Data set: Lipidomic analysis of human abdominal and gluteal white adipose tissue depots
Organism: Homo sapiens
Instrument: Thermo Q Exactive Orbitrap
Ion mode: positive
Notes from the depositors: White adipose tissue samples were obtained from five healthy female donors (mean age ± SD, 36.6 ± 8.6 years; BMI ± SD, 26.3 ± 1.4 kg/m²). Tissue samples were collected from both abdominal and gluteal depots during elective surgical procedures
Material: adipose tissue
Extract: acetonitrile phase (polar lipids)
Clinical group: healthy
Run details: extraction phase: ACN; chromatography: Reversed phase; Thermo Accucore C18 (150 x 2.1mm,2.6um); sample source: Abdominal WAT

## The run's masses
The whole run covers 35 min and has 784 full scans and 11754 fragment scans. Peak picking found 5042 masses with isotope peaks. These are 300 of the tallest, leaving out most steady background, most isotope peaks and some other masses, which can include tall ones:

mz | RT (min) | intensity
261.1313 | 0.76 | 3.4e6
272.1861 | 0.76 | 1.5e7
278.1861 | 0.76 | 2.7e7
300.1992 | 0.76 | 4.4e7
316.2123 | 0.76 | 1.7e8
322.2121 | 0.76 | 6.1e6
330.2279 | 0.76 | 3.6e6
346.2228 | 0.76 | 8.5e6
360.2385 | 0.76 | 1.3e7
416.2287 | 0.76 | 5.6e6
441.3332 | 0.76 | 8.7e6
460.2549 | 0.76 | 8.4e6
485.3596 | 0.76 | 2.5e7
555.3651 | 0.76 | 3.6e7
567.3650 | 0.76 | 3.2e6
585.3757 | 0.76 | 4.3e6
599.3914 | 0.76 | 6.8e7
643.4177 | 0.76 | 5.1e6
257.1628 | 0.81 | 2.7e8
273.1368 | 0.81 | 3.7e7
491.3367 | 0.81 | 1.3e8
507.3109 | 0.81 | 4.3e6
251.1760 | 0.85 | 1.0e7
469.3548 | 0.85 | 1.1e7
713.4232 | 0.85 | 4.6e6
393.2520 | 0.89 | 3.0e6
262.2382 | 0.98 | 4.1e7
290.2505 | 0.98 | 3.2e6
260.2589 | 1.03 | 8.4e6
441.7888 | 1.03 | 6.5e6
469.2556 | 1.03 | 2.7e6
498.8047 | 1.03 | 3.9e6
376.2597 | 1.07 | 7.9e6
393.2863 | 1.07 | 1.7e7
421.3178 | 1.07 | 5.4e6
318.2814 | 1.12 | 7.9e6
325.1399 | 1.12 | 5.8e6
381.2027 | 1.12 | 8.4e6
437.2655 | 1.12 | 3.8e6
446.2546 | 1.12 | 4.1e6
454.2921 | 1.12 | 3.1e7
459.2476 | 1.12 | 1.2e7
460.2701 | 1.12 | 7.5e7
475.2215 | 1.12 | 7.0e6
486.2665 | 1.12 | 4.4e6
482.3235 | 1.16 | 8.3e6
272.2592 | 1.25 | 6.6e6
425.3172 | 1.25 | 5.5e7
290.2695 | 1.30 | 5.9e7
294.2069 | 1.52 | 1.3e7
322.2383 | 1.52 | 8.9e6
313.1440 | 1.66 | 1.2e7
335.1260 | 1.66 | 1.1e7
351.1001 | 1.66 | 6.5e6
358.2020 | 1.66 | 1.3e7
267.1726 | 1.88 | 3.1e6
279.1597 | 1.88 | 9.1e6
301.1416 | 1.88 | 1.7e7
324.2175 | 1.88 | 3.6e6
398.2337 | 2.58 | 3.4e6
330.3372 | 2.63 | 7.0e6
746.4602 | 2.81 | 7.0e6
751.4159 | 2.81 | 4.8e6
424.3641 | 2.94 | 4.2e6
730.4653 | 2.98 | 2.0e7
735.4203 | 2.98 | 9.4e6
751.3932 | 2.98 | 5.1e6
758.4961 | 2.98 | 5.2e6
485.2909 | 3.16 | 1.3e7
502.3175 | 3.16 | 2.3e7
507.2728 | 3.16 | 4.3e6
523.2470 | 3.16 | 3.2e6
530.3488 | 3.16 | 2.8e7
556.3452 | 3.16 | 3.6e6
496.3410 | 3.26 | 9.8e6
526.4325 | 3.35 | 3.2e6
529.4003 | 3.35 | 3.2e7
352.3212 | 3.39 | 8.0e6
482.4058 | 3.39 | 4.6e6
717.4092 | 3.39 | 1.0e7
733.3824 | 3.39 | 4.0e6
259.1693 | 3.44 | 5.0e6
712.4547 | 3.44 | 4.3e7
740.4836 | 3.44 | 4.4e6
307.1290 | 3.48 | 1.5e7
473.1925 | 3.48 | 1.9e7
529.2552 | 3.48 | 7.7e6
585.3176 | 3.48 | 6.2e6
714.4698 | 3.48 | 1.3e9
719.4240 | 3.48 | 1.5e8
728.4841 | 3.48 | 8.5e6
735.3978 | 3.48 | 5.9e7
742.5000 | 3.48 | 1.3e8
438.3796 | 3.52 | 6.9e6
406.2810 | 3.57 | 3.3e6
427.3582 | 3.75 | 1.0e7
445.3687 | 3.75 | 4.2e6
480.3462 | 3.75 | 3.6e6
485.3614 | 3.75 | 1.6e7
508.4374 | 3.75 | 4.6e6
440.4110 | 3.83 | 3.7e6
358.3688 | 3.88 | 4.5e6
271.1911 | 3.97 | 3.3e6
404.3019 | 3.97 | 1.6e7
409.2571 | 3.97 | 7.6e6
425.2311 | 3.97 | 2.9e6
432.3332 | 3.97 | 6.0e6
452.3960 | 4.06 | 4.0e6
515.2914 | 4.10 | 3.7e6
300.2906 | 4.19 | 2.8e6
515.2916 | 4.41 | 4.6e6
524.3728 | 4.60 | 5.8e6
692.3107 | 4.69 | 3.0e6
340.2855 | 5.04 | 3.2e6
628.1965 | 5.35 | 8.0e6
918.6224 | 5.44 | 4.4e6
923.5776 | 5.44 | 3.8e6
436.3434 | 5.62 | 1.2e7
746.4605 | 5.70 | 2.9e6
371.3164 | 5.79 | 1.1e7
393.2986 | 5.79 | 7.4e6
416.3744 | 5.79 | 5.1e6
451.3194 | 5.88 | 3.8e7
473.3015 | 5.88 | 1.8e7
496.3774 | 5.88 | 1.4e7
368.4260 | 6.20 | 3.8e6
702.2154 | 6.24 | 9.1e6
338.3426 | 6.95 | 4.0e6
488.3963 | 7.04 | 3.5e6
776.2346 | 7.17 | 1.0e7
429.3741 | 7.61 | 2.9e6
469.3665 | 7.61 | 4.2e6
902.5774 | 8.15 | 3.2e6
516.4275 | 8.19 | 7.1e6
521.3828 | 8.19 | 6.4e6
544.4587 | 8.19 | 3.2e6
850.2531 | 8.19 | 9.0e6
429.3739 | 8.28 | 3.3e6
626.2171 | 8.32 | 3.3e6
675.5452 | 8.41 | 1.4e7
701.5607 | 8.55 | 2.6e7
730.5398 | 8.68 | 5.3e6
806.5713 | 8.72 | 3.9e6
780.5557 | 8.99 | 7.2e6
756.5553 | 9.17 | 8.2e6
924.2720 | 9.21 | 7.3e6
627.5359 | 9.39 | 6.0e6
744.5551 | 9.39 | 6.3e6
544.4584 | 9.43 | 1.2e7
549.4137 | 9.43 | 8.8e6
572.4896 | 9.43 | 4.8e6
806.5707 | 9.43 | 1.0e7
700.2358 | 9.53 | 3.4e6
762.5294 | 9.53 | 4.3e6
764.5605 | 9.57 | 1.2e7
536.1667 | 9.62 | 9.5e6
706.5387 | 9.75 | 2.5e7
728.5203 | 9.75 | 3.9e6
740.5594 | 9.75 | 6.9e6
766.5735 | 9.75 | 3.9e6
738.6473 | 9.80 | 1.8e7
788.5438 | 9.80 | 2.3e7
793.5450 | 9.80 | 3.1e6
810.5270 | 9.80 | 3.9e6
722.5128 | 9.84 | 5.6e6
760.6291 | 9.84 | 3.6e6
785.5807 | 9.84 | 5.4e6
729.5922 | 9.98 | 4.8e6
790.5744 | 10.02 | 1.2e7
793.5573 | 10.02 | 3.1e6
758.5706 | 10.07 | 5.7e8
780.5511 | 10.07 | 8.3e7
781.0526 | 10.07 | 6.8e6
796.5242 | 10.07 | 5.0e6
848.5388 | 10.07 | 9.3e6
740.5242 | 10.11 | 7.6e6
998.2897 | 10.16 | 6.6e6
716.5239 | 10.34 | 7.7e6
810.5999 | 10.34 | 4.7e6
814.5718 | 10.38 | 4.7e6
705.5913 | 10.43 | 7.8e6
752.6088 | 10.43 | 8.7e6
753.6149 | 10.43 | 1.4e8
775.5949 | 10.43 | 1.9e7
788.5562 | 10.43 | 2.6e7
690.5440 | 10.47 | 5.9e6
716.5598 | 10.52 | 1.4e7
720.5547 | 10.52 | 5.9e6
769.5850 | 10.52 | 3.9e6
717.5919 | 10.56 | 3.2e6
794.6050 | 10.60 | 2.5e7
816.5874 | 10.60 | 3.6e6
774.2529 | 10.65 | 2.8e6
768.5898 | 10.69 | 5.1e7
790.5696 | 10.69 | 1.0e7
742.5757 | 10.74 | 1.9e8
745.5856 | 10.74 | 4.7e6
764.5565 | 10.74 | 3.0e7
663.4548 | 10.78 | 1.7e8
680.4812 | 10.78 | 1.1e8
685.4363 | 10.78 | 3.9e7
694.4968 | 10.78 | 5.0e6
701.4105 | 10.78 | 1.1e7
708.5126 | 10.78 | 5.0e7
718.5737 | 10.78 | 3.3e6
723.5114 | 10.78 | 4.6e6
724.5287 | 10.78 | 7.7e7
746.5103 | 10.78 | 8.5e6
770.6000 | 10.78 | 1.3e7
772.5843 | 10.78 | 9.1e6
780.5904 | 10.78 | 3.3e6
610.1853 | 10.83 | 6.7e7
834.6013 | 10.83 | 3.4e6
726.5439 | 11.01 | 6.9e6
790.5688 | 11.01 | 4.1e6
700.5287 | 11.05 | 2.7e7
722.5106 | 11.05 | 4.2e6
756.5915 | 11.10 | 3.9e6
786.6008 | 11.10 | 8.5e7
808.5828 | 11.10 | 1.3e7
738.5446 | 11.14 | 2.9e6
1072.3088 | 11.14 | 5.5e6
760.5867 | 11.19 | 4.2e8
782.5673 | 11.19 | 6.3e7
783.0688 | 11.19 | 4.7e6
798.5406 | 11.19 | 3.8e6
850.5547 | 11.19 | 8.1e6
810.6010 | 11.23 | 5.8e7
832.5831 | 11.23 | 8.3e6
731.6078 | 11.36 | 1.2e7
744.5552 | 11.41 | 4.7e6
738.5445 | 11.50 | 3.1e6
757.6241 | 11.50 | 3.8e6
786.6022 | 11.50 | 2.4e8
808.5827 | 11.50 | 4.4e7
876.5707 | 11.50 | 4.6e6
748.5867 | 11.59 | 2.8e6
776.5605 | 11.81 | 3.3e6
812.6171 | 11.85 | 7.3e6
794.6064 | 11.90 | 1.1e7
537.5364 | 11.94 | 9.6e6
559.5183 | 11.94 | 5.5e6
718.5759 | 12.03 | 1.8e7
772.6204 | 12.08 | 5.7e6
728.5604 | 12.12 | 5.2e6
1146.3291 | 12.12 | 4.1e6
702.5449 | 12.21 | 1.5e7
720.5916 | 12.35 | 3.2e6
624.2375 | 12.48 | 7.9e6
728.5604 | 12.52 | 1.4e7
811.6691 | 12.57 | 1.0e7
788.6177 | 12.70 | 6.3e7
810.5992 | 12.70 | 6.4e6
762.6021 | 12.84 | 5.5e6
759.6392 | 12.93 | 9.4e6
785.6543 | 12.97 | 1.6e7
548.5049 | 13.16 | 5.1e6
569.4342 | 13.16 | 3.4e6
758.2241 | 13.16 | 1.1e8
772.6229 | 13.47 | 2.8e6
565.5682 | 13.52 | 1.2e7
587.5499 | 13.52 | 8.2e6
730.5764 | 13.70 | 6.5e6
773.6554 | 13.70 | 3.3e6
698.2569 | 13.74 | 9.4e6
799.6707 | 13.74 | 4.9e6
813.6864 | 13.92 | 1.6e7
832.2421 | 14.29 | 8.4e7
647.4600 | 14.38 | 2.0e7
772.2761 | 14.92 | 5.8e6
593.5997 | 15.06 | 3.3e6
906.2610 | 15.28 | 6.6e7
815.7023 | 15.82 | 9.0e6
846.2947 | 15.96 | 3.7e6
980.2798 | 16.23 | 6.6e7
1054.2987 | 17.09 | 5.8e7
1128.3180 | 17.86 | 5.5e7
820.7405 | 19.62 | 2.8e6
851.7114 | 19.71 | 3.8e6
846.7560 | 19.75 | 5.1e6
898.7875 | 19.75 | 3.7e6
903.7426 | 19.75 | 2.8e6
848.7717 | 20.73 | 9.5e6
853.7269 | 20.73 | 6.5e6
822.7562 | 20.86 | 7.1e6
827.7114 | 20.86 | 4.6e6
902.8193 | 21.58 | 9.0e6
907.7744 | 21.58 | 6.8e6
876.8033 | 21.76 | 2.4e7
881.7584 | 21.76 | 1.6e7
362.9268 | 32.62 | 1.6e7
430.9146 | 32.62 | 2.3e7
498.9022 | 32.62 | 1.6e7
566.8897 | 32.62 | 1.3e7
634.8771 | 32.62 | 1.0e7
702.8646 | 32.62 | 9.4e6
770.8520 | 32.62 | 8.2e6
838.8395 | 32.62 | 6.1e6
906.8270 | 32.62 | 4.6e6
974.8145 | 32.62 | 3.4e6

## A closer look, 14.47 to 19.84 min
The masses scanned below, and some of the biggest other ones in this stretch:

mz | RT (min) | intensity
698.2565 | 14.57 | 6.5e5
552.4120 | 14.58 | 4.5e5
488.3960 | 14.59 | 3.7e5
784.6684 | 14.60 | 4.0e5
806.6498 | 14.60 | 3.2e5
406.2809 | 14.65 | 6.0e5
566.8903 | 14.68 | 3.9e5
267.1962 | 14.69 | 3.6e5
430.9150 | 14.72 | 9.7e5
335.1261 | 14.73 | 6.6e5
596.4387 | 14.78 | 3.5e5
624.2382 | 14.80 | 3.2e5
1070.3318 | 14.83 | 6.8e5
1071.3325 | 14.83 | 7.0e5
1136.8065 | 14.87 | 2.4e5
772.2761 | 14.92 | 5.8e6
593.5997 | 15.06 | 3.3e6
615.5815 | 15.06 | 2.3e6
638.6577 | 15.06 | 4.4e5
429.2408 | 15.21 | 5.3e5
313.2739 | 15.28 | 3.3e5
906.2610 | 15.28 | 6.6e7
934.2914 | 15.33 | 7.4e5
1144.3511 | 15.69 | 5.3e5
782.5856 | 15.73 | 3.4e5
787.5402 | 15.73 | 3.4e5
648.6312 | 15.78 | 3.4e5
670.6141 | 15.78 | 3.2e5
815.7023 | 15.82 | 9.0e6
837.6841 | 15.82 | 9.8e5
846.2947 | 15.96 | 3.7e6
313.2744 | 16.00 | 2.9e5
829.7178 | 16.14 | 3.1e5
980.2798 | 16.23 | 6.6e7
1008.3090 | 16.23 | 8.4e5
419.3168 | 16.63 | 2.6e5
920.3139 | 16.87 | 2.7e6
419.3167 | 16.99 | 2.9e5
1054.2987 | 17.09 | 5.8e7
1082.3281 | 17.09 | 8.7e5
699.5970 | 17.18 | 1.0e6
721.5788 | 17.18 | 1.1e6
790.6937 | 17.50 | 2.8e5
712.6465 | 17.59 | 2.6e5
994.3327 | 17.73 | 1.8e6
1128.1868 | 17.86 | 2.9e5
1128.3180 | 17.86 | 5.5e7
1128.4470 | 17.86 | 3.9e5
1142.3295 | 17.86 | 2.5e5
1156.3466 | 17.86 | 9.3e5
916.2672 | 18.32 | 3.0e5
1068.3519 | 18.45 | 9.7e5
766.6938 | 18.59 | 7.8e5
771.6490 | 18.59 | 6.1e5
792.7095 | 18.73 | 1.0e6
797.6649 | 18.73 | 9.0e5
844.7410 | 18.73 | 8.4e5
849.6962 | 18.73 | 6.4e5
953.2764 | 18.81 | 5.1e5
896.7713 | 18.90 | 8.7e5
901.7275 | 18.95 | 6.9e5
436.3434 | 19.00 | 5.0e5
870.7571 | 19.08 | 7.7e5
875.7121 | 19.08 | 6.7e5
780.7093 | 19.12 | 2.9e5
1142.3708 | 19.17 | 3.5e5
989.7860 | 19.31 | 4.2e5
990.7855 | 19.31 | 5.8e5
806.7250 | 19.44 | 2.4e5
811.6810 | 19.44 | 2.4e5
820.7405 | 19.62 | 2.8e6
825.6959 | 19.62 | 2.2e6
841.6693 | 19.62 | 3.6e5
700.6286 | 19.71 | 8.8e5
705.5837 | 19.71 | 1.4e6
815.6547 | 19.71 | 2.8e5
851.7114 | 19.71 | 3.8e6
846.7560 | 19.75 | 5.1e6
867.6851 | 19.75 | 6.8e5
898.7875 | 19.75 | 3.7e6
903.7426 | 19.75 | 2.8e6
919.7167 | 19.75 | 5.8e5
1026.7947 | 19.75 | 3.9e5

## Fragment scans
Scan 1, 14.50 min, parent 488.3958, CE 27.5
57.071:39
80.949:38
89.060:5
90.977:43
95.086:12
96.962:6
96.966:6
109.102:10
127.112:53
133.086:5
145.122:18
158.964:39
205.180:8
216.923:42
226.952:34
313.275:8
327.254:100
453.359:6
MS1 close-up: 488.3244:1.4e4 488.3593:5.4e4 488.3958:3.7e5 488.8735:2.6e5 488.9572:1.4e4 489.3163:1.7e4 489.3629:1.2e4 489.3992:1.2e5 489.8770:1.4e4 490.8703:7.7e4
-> Best ion formula, uncertain: C27H54NO6+.
Peak assignments:
57.071 = C4H9+
95.086 = C7H11+
109.102 = C8H13+
127.112 = C8H15O+
145.122 = C8H17O2+
205.180 = C11H25O3+
313.275 = C19H37O3+ (loss of C8H17NO3)
327.254 = C19H35O4+ (loss of C8H19NO2)
453.359 = C27H49O5+ (loss of H2O + NH3)

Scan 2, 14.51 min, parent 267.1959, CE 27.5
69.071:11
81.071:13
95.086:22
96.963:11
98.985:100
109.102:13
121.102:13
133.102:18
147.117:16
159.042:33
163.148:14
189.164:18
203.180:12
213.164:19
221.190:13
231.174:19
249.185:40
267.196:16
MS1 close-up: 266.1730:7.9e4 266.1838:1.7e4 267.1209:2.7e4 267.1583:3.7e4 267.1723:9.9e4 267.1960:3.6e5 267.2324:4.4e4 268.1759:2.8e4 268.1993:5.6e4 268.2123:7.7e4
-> Composition C16H27O3+; not identified further. (p = 0.96).
Peak assignments:
69.071 = C5H9+ (loss of C11H18O3)
81.071 = C6H9+ (loss of C10H18O3)
95.086 = C7H11+ (loss of C9H16O3)
109.102 = C8H13+ (loss of C8H14O3)
121.102 = C9H13+ (loss of C7H14O3)
133.102 = C10H13+ (loss of C6H14O3)
147.117 = C11H15+ (loss of C5H12O3)
163.148 = C12H19+ (loss of C4H8O3)
189.164 = C14H21+ (loss of C2H6O3)
203.180 = C15H23+ (loss of CH2O2 + H2O)
213.164 = C16H21+ (loss of 3 H2O)
221.190 = C15H25O+ (loss of CH2O2)
231.174 = C16H23O+ (loss of 2 H2O)
249.185 = C16H25O2+ (loss of H2O)
267.196 = C16H27O3+ precursor

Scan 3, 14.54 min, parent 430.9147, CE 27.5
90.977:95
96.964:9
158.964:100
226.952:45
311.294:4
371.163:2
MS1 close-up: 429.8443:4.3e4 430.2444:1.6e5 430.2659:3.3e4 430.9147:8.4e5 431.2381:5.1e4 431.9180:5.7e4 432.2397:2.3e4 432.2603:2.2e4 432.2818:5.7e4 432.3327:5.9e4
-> Reads as salt cluster ion. (p = 0.84)

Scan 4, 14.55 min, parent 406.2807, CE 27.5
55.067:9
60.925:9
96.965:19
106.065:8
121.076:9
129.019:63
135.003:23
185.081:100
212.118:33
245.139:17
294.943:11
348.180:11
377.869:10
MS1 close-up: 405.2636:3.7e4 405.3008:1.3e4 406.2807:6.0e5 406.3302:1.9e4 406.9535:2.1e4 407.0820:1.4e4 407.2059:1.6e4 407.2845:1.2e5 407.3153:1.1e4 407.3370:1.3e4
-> Ion C20H40NO7+, likely [M+NH4]+ of C20H36O7; structure open. A better scan would help confirm this. (p = 0.89).
Peak assignments:
129.019 = C5H5O4+
185.081 = C9H13O4+
245.139 = C12H21O5+ (loss of C8H19NO2)
Ranked candidates for C20H36O7 [M+NH4]+:
CCCCCCOC(=O)C(O)(CC(=O)OCCCC)CC(=O)OCCCC (0.16)
CCCCCCOC(=O)CC(O)(CC(=O)OCCCC)C(=O)OCCCC (in silico) (0.09)
other (0.75)

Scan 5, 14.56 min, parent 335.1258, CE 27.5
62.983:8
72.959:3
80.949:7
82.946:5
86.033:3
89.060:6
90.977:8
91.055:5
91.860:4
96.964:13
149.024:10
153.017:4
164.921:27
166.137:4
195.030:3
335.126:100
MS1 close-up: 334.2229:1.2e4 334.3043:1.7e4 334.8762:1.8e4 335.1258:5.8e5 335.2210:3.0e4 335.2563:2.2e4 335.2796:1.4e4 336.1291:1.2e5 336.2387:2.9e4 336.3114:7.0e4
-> Composition C19H20NaO4+; not identified further. This ion alone may not settle the call.

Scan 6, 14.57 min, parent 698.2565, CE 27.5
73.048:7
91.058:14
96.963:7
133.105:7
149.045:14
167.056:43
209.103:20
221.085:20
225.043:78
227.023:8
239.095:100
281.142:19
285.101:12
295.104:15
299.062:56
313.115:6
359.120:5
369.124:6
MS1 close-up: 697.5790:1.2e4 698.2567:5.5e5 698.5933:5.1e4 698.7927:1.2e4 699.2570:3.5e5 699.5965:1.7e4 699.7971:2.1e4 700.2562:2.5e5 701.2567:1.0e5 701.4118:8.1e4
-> Reads as siloxane background ion. (p = 0.95)

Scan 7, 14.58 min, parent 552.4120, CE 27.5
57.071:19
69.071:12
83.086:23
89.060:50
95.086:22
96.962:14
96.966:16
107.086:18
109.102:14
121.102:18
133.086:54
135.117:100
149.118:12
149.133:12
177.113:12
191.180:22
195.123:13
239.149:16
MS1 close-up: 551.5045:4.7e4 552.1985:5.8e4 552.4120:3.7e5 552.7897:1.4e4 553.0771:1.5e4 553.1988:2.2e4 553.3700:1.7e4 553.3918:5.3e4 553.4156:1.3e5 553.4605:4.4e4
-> Best ion formula, uncertain: C28H58NO9+. (p = 0.64).
Peak assignments:
57.071 = C4H9+
69.071 = C5H9+
83.086 = C6H11+
89.060 = C4H9O2+
95.086 = C7H11+
107.086 = C8H11+
109.102 = C8H13+
121.102 = C9H13+
133.086 = C6H13O3+
135.117 = C10H15+
149.118 = C7H17O3+
149.133 = C11H17+
177.113 = C8H17O4+
191.180 = C14H23+
195.123 = C8H19O5+
239.149 = C10H23O6+

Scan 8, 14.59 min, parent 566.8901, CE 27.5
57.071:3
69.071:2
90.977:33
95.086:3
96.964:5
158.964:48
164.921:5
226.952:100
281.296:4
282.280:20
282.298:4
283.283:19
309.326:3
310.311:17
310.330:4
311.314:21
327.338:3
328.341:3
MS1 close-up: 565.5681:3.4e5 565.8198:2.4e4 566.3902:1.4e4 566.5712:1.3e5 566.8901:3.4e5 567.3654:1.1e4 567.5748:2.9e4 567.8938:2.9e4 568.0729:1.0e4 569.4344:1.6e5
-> Reads as salt cluster ion. (p = 0.82)

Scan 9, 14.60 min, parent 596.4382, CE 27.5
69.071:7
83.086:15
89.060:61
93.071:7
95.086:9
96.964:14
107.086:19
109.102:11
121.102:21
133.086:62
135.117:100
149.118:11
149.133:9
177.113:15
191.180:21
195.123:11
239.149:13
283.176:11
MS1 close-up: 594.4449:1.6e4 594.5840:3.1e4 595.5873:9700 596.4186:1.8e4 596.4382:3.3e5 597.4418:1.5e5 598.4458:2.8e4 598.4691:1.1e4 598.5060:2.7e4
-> Best ion formula, uncertain: C30H62NO10+. (p = 0.52).
Peak assignments:
69.071 = C5H9+
83.086 = C6H11+
89.060 = C4H9O2+
93.071 = C7H9+
95.086 = C7H11+
107.086 = C8H11+
109.102 = C8H13+
121.102 = C9H13+
133.086 = C6H13O3+
135.117 = C10H15+
149.118 = C7H17O3+
149.133 = C11H17+
177.113 = C8H17O4+
191.180 = C14H23+
195.123 = C8H19O5+
239.149 = C10H23O6+
283.176 = C12H27O7+

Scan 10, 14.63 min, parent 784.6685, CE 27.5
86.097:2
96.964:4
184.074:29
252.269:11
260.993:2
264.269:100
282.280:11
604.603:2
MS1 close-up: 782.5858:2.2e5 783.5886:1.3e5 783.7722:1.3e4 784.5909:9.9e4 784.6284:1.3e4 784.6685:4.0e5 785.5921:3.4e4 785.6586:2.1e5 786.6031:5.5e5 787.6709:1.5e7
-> HexCer 18:1;O2/22:0, C46H89NO8, [M+H]+; hexosylceramide by its class-specific fragments.
Peak assignments:
252.269 = C17H34N+
264.269 = C18H34N+
282.280 = C18H36NO+

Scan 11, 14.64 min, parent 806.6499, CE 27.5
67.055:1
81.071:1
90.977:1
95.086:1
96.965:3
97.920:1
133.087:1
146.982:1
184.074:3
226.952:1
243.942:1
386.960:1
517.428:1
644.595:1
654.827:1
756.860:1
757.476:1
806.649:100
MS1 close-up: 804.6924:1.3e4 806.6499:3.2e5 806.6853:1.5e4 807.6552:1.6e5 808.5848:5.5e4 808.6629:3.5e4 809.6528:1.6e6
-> Appears at about the same time as scan 10, and the two masses fit one molecule, C46H89NO8, as [M+H]+ there and [M+Na]+ here. Going by this scan only: Low-mass fragments fit 95.086 C7H11+, 67.055 C5H7+.

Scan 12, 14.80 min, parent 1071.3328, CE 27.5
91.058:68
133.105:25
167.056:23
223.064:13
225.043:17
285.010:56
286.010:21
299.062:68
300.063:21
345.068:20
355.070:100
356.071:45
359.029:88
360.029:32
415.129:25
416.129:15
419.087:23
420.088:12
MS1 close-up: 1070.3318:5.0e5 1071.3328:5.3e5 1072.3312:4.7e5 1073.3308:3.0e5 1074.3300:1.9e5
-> Reads as siloxane background ion. (p = 0.95)

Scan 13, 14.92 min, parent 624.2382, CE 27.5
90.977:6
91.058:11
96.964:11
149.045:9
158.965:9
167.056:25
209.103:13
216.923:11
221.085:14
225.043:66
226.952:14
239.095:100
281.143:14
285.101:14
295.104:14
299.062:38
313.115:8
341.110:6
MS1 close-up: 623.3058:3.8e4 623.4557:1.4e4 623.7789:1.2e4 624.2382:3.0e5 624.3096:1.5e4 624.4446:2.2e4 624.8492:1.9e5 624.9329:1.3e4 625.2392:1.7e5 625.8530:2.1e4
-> Reads as siloxane background ion. (p = 0.95)

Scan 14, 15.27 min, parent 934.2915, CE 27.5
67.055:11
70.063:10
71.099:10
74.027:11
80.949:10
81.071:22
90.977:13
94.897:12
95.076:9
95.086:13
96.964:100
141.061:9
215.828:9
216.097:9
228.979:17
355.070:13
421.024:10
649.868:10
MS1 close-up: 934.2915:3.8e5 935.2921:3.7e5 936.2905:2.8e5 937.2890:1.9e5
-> Low-mass fragments fit 95.086 C7H11+, 67.055 C5H7+.

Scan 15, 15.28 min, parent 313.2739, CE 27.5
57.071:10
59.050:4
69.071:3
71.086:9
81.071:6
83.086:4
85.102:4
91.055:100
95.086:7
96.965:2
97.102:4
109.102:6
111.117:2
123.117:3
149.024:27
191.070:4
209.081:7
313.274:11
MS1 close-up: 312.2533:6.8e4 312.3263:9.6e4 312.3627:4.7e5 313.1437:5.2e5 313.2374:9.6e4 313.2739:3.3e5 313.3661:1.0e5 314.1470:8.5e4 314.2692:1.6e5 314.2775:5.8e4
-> Composition C19H37O3+; not identified further. May be an in-source fragment. (p = 1.00).
Peak assignments:
57.071 = C4H9+
59.050 = C3H7O+
71.086 = C5H11+
81.071 = C6H9+
83.086 = C6H11+
85.102 = C6H13+
91.055 = C7H7+
95.086 = C7H11+
109.102 = C8H13+
313.274 = C19H37O3+ precursor

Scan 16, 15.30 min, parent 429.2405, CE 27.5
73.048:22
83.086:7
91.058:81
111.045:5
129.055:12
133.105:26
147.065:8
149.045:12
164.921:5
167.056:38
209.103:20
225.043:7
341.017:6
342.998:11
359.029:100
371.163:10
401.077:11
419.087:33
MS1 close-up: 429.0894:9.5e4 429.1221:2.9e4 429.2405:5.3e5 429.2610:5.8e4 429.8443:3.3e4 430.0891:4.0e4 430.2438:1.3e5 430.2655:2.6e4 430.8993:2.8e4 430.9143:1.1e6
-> Probably not a sample metabolite as such: magnesium adduct ion, MgC14H37N4O9+. A better scan would help confirm this. (p = 0.74)

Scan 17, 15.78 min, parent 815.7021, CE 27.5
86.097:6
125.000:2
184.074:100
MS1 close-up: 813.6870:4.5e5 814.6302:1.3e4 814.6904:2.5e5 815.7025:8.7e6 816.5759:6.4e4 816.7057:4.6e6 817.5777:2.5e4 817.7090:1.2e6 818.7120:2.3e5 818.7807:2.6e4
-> SM 42:1;O2, C47H95N2O6P, [M+H]+; sphingomyelin by its class-specific fragments. Only the total of carbons and double bonds is known.
Peak assignments:
86.097 = C5H12N+
184.074 = C5H15NO4P+

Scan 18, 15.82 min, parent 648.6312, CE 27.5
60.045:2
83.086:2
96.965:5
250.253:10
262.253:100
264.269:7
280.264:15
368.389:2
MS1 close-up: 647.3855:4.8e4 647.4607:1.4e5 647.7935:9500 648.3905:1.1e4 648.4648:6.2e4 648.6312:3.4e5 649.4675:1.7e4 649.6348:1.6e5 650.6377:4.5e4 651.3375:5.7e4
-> Ion C42H82NO3+, likely [M+H]+ of C42H81NO3; structure open. (p = 0.96).
Peak assignments:
250.253 = C17H32N+
262.253 = C18H32N+
264.269 = C18H34N+
280.264 = C18H34NO+

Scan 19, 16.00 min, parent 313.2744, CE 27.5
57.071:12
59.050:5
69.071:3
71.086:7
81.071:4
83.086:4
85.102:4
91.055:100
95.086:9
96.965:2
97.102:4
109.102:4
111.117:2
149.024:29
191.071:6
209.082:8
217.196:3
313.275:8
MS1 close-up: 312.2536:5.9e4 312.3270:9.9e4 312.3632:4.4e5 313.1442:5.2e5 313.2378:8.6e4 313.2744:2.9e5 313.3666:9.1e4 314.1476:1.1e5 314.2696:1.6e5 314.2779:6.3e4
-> Composition C19H37O3+; not identified further. May be an in-source fragment. (p = 1.00).
Peak assignments:
57.071 = C4H9+
59.050 = C3H7O+
71.086 = C5H11+
81.071 = C6H9+
83.086 = C6H11+
85.102 = C6H13+
91.055 = C7H7+
95.086 = C7H11+
109.102 = C8H13+
313.275 = C19H37O3+ precursor

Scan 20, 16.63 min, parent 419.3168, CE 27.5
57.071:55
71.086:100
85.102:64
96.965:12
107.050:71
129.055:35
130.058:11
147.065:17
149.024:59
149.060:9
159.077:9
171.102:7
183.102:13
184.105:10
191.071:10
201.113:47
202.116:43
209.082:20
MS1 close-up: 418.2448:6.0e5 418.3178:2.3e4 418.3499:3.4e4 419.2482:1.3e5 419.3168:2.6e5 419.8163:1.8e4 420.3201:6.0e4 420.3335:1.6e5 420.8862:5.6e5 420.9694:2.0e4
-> Ion C26H43O4+, likely [M+H]+ of C26H42O4; structure open. (p = 0.95).
Peak assignments:
57.071 = C4H9+
71.086 = C5H11+
85.102 = C6H13+
107.050 = C7H7O+
129.055 = C6H9O3+
147.065 = C6H11O4+
149.024 = C8H5O3+
149.060 = C9H9O2+
171.102 = C9H15O3+
183.102 = C10H15O3+
191.071 = C11H11O3+
201.113 = C10H17O4+
209.082 = C11H13O4+
Ranked candidates for C26H42O4 [M+H]+:
Diisononyl phthalate, CC(C)CCCCCCOC(=O)c1ccccc1C(=O)OCCCCCCC(C)C (0.21)
Bis(3,5,5-trimethylhexyl) phthalate, CC(CCOC(=O)c1ccccc1C(=O)OCCC(C)CC(C)(C)C)CC(C)(C)C (0.07)
Dinonyl phthalate, CCCCCCCCCOC(=O)c1ccccc1C(=O)OCCCCCCCCC (0.05)
bis(4,6-dimethylheptyl) benzene-1,2-dicarboxylate, CC(C)CC(C)CCCOC(=O)c1ccccc1C(=O)OCCCC(C)CC(C)C (0.03)
other (0.64)

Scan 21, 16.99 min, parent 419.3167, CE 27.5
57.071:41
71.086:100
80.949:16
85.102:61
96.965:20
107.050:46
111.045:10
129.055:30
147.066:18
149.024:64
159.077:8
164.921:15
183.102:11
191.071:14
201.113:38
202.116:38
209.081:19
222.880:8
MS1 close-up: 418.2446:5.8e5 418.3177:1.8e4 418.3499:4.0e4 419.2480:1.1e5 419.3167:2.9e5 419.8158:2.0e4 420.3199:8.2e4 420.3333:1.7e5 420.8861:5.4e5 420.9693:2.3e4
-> Ion C26H43O4+, likely [M+H]+ of C26H42O4; structure open. (p = 1.00).
Peak assignments:
57.071 = C4H9+
71.086 = C5H11+
85.102 = C6H13+
107.050 = C7H7O+
111.045 = C6H7O2+
129.055 = C6H9O3+
147.066 = C6H11O4+
149.024 = C8H5O3+
183.102 = C10H15O3+
191.071 = C11H11O3+
201.113 = C10H17O4+
209.081 = C11H13O4+

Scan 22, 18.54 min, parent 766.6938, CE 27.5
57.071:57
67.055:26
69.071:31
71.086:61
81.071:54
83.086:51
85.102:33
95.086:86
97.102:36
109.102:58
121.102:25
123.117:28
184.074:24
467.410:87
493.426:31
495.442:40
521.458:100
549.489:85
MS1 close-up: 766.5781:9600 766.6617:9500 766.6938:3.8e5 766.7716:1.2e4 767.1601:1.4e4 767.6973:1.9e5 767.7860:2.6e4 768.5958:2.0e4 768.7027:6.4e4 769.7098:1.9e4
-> Level 3: TG 44:1 | C47H88O6 | [M+NH4]+.
Peak assignments:
57.071 = C4H9+
67.055 = C5H7+
69.071 = C5H9+
71.086 = C5H11+
81.071 = C6H9+
83.086 = C6H11+
85.102 = C6H13+
95.086 = C7H11+
97.102 = C7H13+
109.102 = C8H13+
121.102 = C9H13+
123.117 = C9H15+
467.410 = C29H55O4+
493.426 = C31H57O4+
495.442 = C31H59O4+
521.458 = C33H61O4+
549.489 = C35H65O4+

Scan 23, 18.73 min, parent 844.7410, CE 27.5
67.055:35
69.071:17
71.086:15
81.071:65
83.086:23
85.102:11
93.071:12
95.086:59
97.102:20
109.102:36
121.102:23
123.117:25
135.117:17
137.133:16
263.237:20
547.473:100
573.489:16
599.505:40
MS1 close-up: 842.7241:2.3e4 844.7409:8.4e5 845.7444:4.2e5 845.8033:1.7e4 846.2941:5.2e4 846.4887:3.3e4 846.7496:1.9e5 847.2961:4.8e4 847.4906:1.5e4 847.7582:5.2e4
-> Level 3: TG 50:4 | C53H94O6 | [M+NH4]+. Sum composition; the individual chains are not resolved.
Peak assignments:
67.055 = C5H7+
69.071 = C5H9+
71.086 = C5H11+
81.071 = C6H9+
83.086 = C6H11+
85.102 = C6H13+
93.071 = C7H9+
95.086 = C7H11+
97.102 = C7H13+
109.102 = C8H13+
121.102 = C9H13+
123.117 = C9H15+
135.117 = C10H15+
137.133 = C10H17+
263.237 = C18H31O+
547.473 = C35H63O4+
573.489 = C37H65O4+
599.505 = C39H67O4+

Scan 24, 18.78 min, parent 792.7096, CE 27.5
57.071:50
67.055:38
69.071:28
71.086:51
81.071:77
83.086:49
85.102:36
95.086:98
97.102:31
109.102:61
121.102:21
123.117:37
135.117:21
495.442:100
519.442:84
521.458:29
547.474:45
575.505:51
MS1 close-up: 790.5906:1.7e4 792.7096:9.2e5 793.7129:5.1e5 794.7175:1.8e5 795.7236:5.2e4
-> triacylglycerol; TG 46:2; C49H90O6; [M+NH4]+.
Peak assignments:
57.071 = C4H9+
67.055 = C5H7+
69.071 = C5H9+
71.086 = C5H11+
81.071 = C6H9+
83.086 = C6H11+
85.102 = C6H13+
95.086 = C7H11+
97.102 = C7H13+
109.102 = C8H13+
121.102 = C9H13+
123.117 = C9H15+
135.117 = C10H15+
495.442 = C31H59O4+
519.442 = C33H59O4+
521.458 = C33H61O4+
547.474 = C35H63O4+
575.505 = C37H67O4+

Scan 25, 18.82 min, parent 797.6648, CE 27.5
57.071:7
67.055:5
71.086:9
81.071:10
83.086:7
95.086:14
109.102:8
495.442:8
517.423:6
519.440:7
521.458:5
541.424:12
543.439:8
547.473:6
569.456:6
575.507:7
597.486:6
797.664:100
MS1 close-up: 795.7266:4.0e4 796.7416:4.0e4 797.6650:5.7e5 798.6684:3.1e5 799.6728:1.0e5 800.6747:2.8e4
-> Appears at about the same time as scan 24, and together they fit one molecule, C49H90O6, as [M+NH4]+ there and [M+Na]+ here. So this ion is probably C49H90NaO6+.
Peak assignments:
57.071 = C4H9+
67.055 = C5H7+
71.086 = C5H11+
81.071 = C6H9+
83.086 = C6H11+
95.086 = C7H11+
109.102 = C8H13+
495.442 = C31H59O4+
517.423 = C31H58NaO4+
519.440 = C31H60NaO4+
521.458 = C33H61O4+
541.424 = C33H58NaO4+
543.439 = C33H60NaO4+
569.456 = C35H62NaO4+
597.486 = C37H66NaO4+
797.664 = C49H90NaO6+ precursor

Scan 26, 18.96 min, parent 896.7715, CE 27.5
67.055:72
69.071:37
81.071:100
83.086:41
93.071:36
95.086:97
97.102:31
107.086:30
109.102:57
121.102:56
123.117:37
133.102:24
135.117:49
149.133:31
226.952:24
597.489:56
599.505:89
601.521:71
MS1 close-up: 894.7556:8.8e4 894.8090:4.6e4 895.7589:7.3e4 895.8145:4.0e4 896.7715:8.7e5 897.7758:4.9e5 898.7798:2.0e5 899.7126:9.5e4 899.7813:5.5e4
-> Level 3: TG 54:6 | C57H98O6 | [M+NH4]+.
Peak assignments:
67.055 = C5H7+
69.071 = C5H9+
81.071 = C6H9+
83.086 = C6H11+
93.071 = C7H9+
95.086 = C7H11+
97.102 = C7H13+
107.086 = C8H11+
109.102 = C8H13+
121.102 = C9H13+
123.117 = C9H15+
133.102 = C10H13+
135.117 = C10H15+
149.133 = C11H17+
597.489 = C39H65O4+
599.505 = C39H67O4+
601.521 = C39H69O4+

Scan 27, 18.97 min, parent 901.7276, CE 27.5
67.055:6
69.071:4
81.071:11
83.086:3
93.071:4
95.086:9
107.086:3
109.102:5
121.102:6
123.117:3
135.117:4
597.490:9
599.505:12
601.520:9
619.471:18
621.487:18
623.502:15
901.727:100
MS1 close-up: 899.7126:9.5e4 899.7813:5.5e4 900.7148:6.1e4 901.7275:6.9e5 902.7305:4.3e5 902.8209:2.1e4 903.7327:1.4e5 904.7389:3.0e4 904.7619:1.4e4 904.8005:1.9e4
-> Elutes with scan 26, and together they fit one molecule, C57H98O6, as [M+NH4]+ there and [M+Na]+ here. That would make the ion C57H98NaO6+.
Peak assignments:
67.055 = C5H7+
69.071 = C5H9+
81.071 = C6H9+
83.086 = C6H11+
93.071 = C7H9+
95.086 = C7H11+
107.086 = C8H11+
109.102 = C8H13+
121.102 = C9H13+
123.117 = C9H15+
135.117 = C10H15+
597.490 = C39H65O4+
599.505 = C39H67O4+
619.471 = C39H64NaO4+
621.487 = C39H66NaO4+
623.502 = C39H68NaO4+
901.727 = C57H98NaO6+ precursor

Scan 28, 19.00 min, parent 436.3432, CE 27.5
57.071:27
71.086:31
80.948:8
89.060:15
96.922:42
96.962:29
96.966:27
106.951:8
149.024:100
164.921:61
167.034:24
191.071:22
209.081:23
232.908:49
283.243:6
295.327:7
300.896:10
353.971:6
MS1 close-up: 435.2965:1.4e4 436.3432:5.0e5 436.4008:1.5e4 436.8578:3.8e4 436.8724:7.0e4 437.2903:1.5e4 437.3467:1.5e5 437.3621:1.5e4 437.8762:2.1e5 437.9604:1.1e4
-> Composition C26H46NO4+; not identified further. This ion alone may not settle the call. (p = 0.95).
Peak assignments:
57.071 = C4H9+
71.086 = C5H11+
149.024 = C8H5O3+
167.034 = C8H7O4+
191.071 = C11H11O3+
209.081 = C11H13O4+

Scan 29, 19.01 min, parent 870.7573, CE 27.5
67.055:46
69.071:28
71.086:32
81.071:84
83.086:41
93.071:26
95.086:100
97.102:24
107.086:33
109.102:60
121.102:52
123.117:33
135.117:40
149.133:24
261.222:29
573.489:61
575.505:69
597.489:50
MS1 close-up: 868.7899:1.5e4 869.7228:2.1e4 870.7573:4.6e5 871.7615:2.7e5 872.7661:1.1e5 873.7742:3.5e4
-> Level 3: TG 52:5 | C55H96O6 | [M+NH4]+. Only the total of carbons and double bonds is known.
Peak assignments:
67.055 = C5H7+
69.071 = C5H9+
71.086 = C5H11+
81.071 = C6H9+
83.086 = C6H11+
93.071 = C7H9+
95.086 = C7H11+
97.102 = C7H13+
107.086 = C8H11+
109.102 = C8H13+
121.102 = C9H13+
123.117 = C9H15+
135.117 = C10H15+
149.133 = C11H17+
261.222 = C18H29O+
573.489 = C37H65O4+
575.505 = C37H67O4+
597.489 = C39H65O4+

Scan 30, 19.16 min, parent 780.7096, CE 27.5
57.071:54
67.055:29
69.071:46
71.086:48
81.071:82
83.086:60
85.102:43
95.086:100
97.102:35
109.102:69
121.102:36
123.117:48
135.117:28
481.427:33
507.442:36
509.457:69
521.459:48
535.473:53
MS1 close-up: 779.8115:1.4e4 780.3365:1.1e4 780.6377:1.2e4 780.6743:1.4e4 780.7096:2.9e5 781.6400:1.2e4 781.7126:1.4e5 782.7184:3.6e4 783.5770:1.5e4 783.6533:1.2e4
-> Lipid: TG 45:1 (C48H90O6, [M+NH4]+). Only the total of carbons and double bonds is known.
Peak assignments:
57.071 = C4H9+
67.055 = C5H7+
69.071 = C5H9+
71.086 = C5H11+
81.071 = C6H9+
83.086 = C6H11+
85.102 = C6H13+
95.086 = C7H11+
97.102 = C7H13+
109.102 = C8H13+
121.102 = C9H13+
123.117 = C9H15+
135.117 = C10H15+
481.427 = C30H57O4+
507.442 = C32H59O4+
509.457 = C32H61O4+
521.459 = C33H61O4+
535.473 = C34H63O4+

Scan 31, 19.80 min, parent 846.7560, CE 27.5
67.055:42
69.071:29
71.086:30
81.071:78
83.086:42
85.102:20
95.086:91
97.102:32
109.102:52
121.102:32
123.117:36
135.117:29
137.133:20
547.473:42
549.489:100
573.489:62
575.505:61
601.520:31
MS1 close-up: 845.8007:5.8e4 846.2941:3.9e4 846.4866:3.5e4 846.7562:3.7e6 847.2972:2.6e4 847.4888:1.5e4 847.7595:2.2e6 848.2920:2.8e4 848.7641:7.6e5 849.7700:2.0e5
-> [M+NH4]+ of TG 50:3, C53H96O6 (rule-based lipid annotation).
Peak assignments:
67.055 = C5H7+
69.071 = C5H9+
71.086 = C5H11+
81.071 = C6H9+
83.086 = C6H11+
85.102 = C6H13+
95.086 = C7H11+
97.102 = C7H13+
109.102 = C8H13+
121.102 = C9H13+
123.117 = C9H15+
135.117 = C10H15+
137.133 = C10H17+
547.473 = C35H63O4+
549.489 = C35H65O4+
573.489 = C37H65O4+
575.505 = C37H67O4+
601.520 = C39H69O4+

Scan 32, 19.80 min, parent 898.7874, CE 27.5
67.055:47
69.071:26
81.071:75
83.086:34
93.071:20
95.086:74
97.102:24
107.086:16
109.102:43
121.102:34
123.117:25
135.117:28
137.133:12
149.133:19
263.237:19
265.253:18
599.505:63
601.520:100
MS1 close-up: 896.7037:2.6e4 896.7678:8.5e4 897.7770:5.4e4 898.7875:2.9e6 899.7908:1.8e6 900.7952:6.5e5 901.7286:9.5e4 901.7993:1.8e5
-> Lipid: TG 54:5 (C57H100O6, [M+NH4]+).
Peak assignments:
67.055 = C5H7+
69.071 = C5H9+
81.071 = C6H9+
83.086 = C6H11+
93.071 = C7H9+
95.086 = C7H11+
97.102 = C7H13+
107.086 = C8H11+
109.102 = C8H13+
121.102 = C9H13+
123.117 = C9H15+
135.117 = C10H15+
137.133 = C10H17+
149.133 = C11H17+
263.237 = C18H31O+
265.253 = C18H33O+
599.505 = C39H67O4+
601.520 = C39H69O4+

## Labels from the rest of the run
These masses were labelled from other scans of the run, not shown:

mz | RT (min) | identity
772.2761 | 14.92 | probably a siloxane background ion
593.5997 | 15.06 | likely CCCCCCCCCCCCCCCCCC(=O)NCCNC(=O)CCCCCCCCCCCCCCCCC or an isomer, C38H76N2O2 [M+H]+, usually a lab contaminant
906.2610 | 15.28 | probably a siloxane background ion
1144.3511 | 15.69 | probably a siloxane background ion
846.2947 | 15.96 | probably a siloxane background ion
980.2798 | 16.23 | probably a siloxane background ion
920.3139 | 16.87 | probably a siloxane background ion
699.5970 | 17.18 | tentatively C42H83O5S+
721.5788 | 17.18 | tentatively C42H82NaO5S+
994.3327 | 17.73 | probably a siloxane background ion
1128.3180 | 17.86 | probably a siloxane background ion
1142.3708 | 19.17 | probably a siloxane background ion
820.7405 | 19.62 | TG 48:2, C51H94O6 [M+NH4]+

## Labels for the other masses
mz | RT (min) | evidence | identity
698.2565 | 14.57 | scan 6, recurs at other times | probably a siloxane background ion (perhaps background, or a peak's tail)
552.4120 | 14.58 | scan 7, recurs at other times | tentatively C28H58NO9+ (perhaps background, or a peak's tail)
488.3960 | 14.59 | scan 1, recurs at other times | tentatively C27H54NO6+ (perhaps background, or a peak's tail)
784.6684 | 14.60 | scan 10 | HexCer 18:1;O2/22:0, C46H89NO8 [M+H]+
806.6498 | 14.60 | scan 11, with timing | probably [M+Na]+ of the molecule that gives 784.6684 (HexCer 18:1;O2/22:0)
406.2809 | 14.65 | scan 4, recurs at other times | probably C20H36O7 [M+NH4]+ (perhaps background, or a peak's tail)
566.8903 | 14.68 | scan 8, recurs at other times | probably a salt cluster ion (perhaps background, or a peak's tail)
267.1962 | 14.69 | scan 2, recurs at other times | C16H27O3+ (perhaps background, or a peak's tail)
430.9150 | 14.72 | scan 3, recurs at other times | probably a salt cluster ion (perhaps background, or a peak's tail)
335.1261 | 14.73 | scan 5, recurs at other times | probably C19H20NaO4+ (perhaps background, or a peak's tail)
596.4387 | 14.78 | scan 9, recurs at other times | tentatively C30H62NO10+ (perhaps background, or a peak's tail)
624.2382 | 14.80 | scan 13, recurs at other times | probably a siloxane background ion (perhaps background, or a peak's tail)
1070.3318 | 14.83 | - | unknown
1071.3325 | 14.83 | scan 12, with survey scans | probably an isotope peak of 1070.3318
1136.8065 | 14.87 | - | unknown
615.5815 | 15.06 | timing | probably [M+Na]+ of the molecule that gives 593.5997 (C38H76N2O2), usually a lab contaminant
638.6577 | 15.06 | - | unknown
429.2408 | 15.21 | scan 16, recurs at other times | probably a magnesium adduct ion (perhaps background, or a peak's tail)
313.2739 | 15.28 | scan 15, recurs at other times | C19H37O3+ (perhaps background, or a peak's tail)
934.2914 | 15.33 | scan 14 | unknown
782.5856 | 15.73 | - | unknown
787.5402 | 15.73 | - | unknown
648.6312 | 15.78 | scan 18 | probably C42H81NO3 [M+H]+
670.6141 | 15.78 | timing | probably [M+Na]+ of the molecule that gives 648.6312 (C42H81NO3)
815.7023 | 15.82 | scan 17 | SM 42:1;O2, C47H95N2O6P [M+H]+
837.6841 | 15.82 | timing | probably [M+Na]+ of the molecule that gives 815.7023 (SM 42:1;O2)
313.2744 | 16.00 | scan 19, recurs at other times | C19H37O3+ (perhaps background, or a peak's tail)
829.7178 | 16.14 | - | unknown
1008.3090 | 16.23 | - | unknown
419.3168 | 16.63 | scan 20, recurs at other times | probably C26H42O4 [M+H]+ (perhaps background, or a peak's tail)
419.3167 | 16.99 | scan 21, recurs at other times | probably C26H42O4 [M+H]+ (perhaps background, or a peak's tail)
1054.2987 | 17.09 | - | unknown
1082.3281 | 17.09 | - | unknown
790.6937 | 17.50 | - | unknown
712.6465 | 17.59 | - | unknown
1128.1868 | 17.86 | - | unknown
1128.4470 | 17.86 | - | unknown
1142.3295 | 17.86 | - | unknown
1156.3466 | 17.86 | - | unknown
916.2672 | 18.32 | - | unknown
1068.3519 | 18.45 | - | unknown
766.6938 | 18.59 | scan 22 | TG 44:1, C47H88O6 [M+NH4]+
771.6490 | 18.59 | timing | probably [M+Na]+ of the molecule that gives 766.6938 (TG 44:1)
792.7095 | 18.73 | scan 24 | TG 46:2, C49H90O6 [M+NH4]+
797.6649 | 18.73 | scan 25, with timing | probably [M+Na]+ of the molecule that gives 792.7095 (TG 46:2)
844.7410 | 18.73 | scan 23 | TG 50:4, C53H94O6 [M+NH4]+
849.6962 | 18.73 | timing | probably [M+Na]+ of the molecule that gives 844.7410 (TG 50:4)
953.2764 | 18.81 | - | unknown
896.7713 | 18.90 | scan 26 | TG 54:6, C57H98O6 [M+NH4]+
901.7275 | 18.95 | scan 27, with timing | probably [M+Na]+ of the molecule that gives 896.7713 (TG 54:6)
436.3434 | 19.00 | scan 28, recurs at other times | probably C26H46NO4+ (perhaps background, or a peak's tail)
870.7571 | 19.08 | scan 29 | TG 52:5, C55H96O6 [M+NH4]+
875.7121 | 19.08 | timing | probably [M+Na]+ of the molecule that gives 870.7571 (TG 52:5)
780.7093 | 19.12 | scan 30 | TG 45:1, C48H90O6 [M+NH4]+
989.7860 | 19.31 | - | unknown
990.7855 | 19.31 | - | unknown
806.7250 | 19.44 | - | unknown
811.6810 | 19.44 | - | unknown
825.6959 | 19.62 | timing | probably [M+Na]+ of the molecule that gives 820.7405 (TG 48:2)
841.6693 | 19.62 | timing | probably [M+K]+ of the molecule that gives 820.7405 (TG 48:2)
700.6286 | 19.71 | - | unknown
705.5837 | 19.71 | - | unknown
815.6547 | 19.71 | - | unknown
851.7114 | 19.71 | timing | probably [M+Na]+ of the molecule that gives 846.7560 (TG 50:3)
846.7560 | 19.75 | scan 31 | TG 50:3, C53H96O6 [M+NH4]+
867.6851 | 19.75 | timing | probably [M+K]+ of the molecule that gives 846.7560 (TG 50:3)
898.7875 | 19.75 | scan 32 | TG 54:5, C57H100O6 [M+NH4]+
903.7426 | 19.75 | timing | probably [M+Na]+ of the molecule that gives 898.7875 (TG 54:5)
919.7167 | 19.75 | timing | probably [M+K]+ of the molecule that gives 898.7875 (TG 54:5)
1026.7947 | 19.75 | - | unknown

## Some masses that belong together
- At 14.60 min, 2 masses probably come from one molecule, HexCer 18:1;O2/22:0 (C46H89NO8): 784.6684 [M+H]+ and 806.6498 [M+Na]+.
- At 15.06 min, 2 masses probably come from one molecule, likely CCCCCCCCCCCCCCCCCC(=O)NCCNC(=O)CCCCCCCCCCCCCCCCC or an isomer (C38H76N2O2), usually a lab contaminant: 593.5997 [M+H]+ and 615.5815 [M+Na]+.
- At 15.78 min, 2 masses probably come from one molecule, C42H81NO3: 648.6312 [M+H]+ and 670.6141 [M+Na]+.
- At 15.82 min, 2 masses probably come from one molecule, SM 42:1;O2 (C47H95N2O6P): 815.7023 [M+H]+ and 837.6841 [M+Na]+.
- At 18.59 min, 2 masses probably come from one molecule, TG 44:1 (C47H88O6): 766.6938 [M+NH4]+ and 771.6490 [M+Na]+.
- At 18.73 min, 2 masses probably come from one molecule, TG 46:2 (C49H90O6): 792.7095 [M+NH4]+ and 797.6649 [M+Na]+.
- At 18.73 min, 2 masses probably come from one molecule, TG 50:4 (C53H94O6): 844.7410 [M+NH4]+ and 849.6962 [M+Na]+.
- At 18.90 min, 2 masses probably come from one molecule, TG 54:6 (C57H98O6): 896.7713 [M+NH4]+ and 901.7275 [M+Na]+.
- At 19.08 min, 2 masses probably come from one molecule, TG 52:5 (C55H96O6): 870.7571 [M+NH4]+ and 875.7121 [M+Na]+.
- At 19.62 min, 3 masses probably come from one molecule, TG 48:2 (C51H94O6): 820.7405 [M+NH4]+, 825.6959 [M+Na]+ and 841.6693 [M+K]+.
- At 19.75 min, 3 masses probably come from one molecule, TG 50:3 (C53H96O6): 846.7560 [M+NH4]+, 851.7114 [M+Na]+ and 867.6851 [M+K]+.
- At 19.75 min, 3 masses probably come from one molecule, TG 54:5 (C57H100O6): 898.7875 [M+NH4]+, 903.7426 [M+Na]+ and 919.7167 [M+K]+.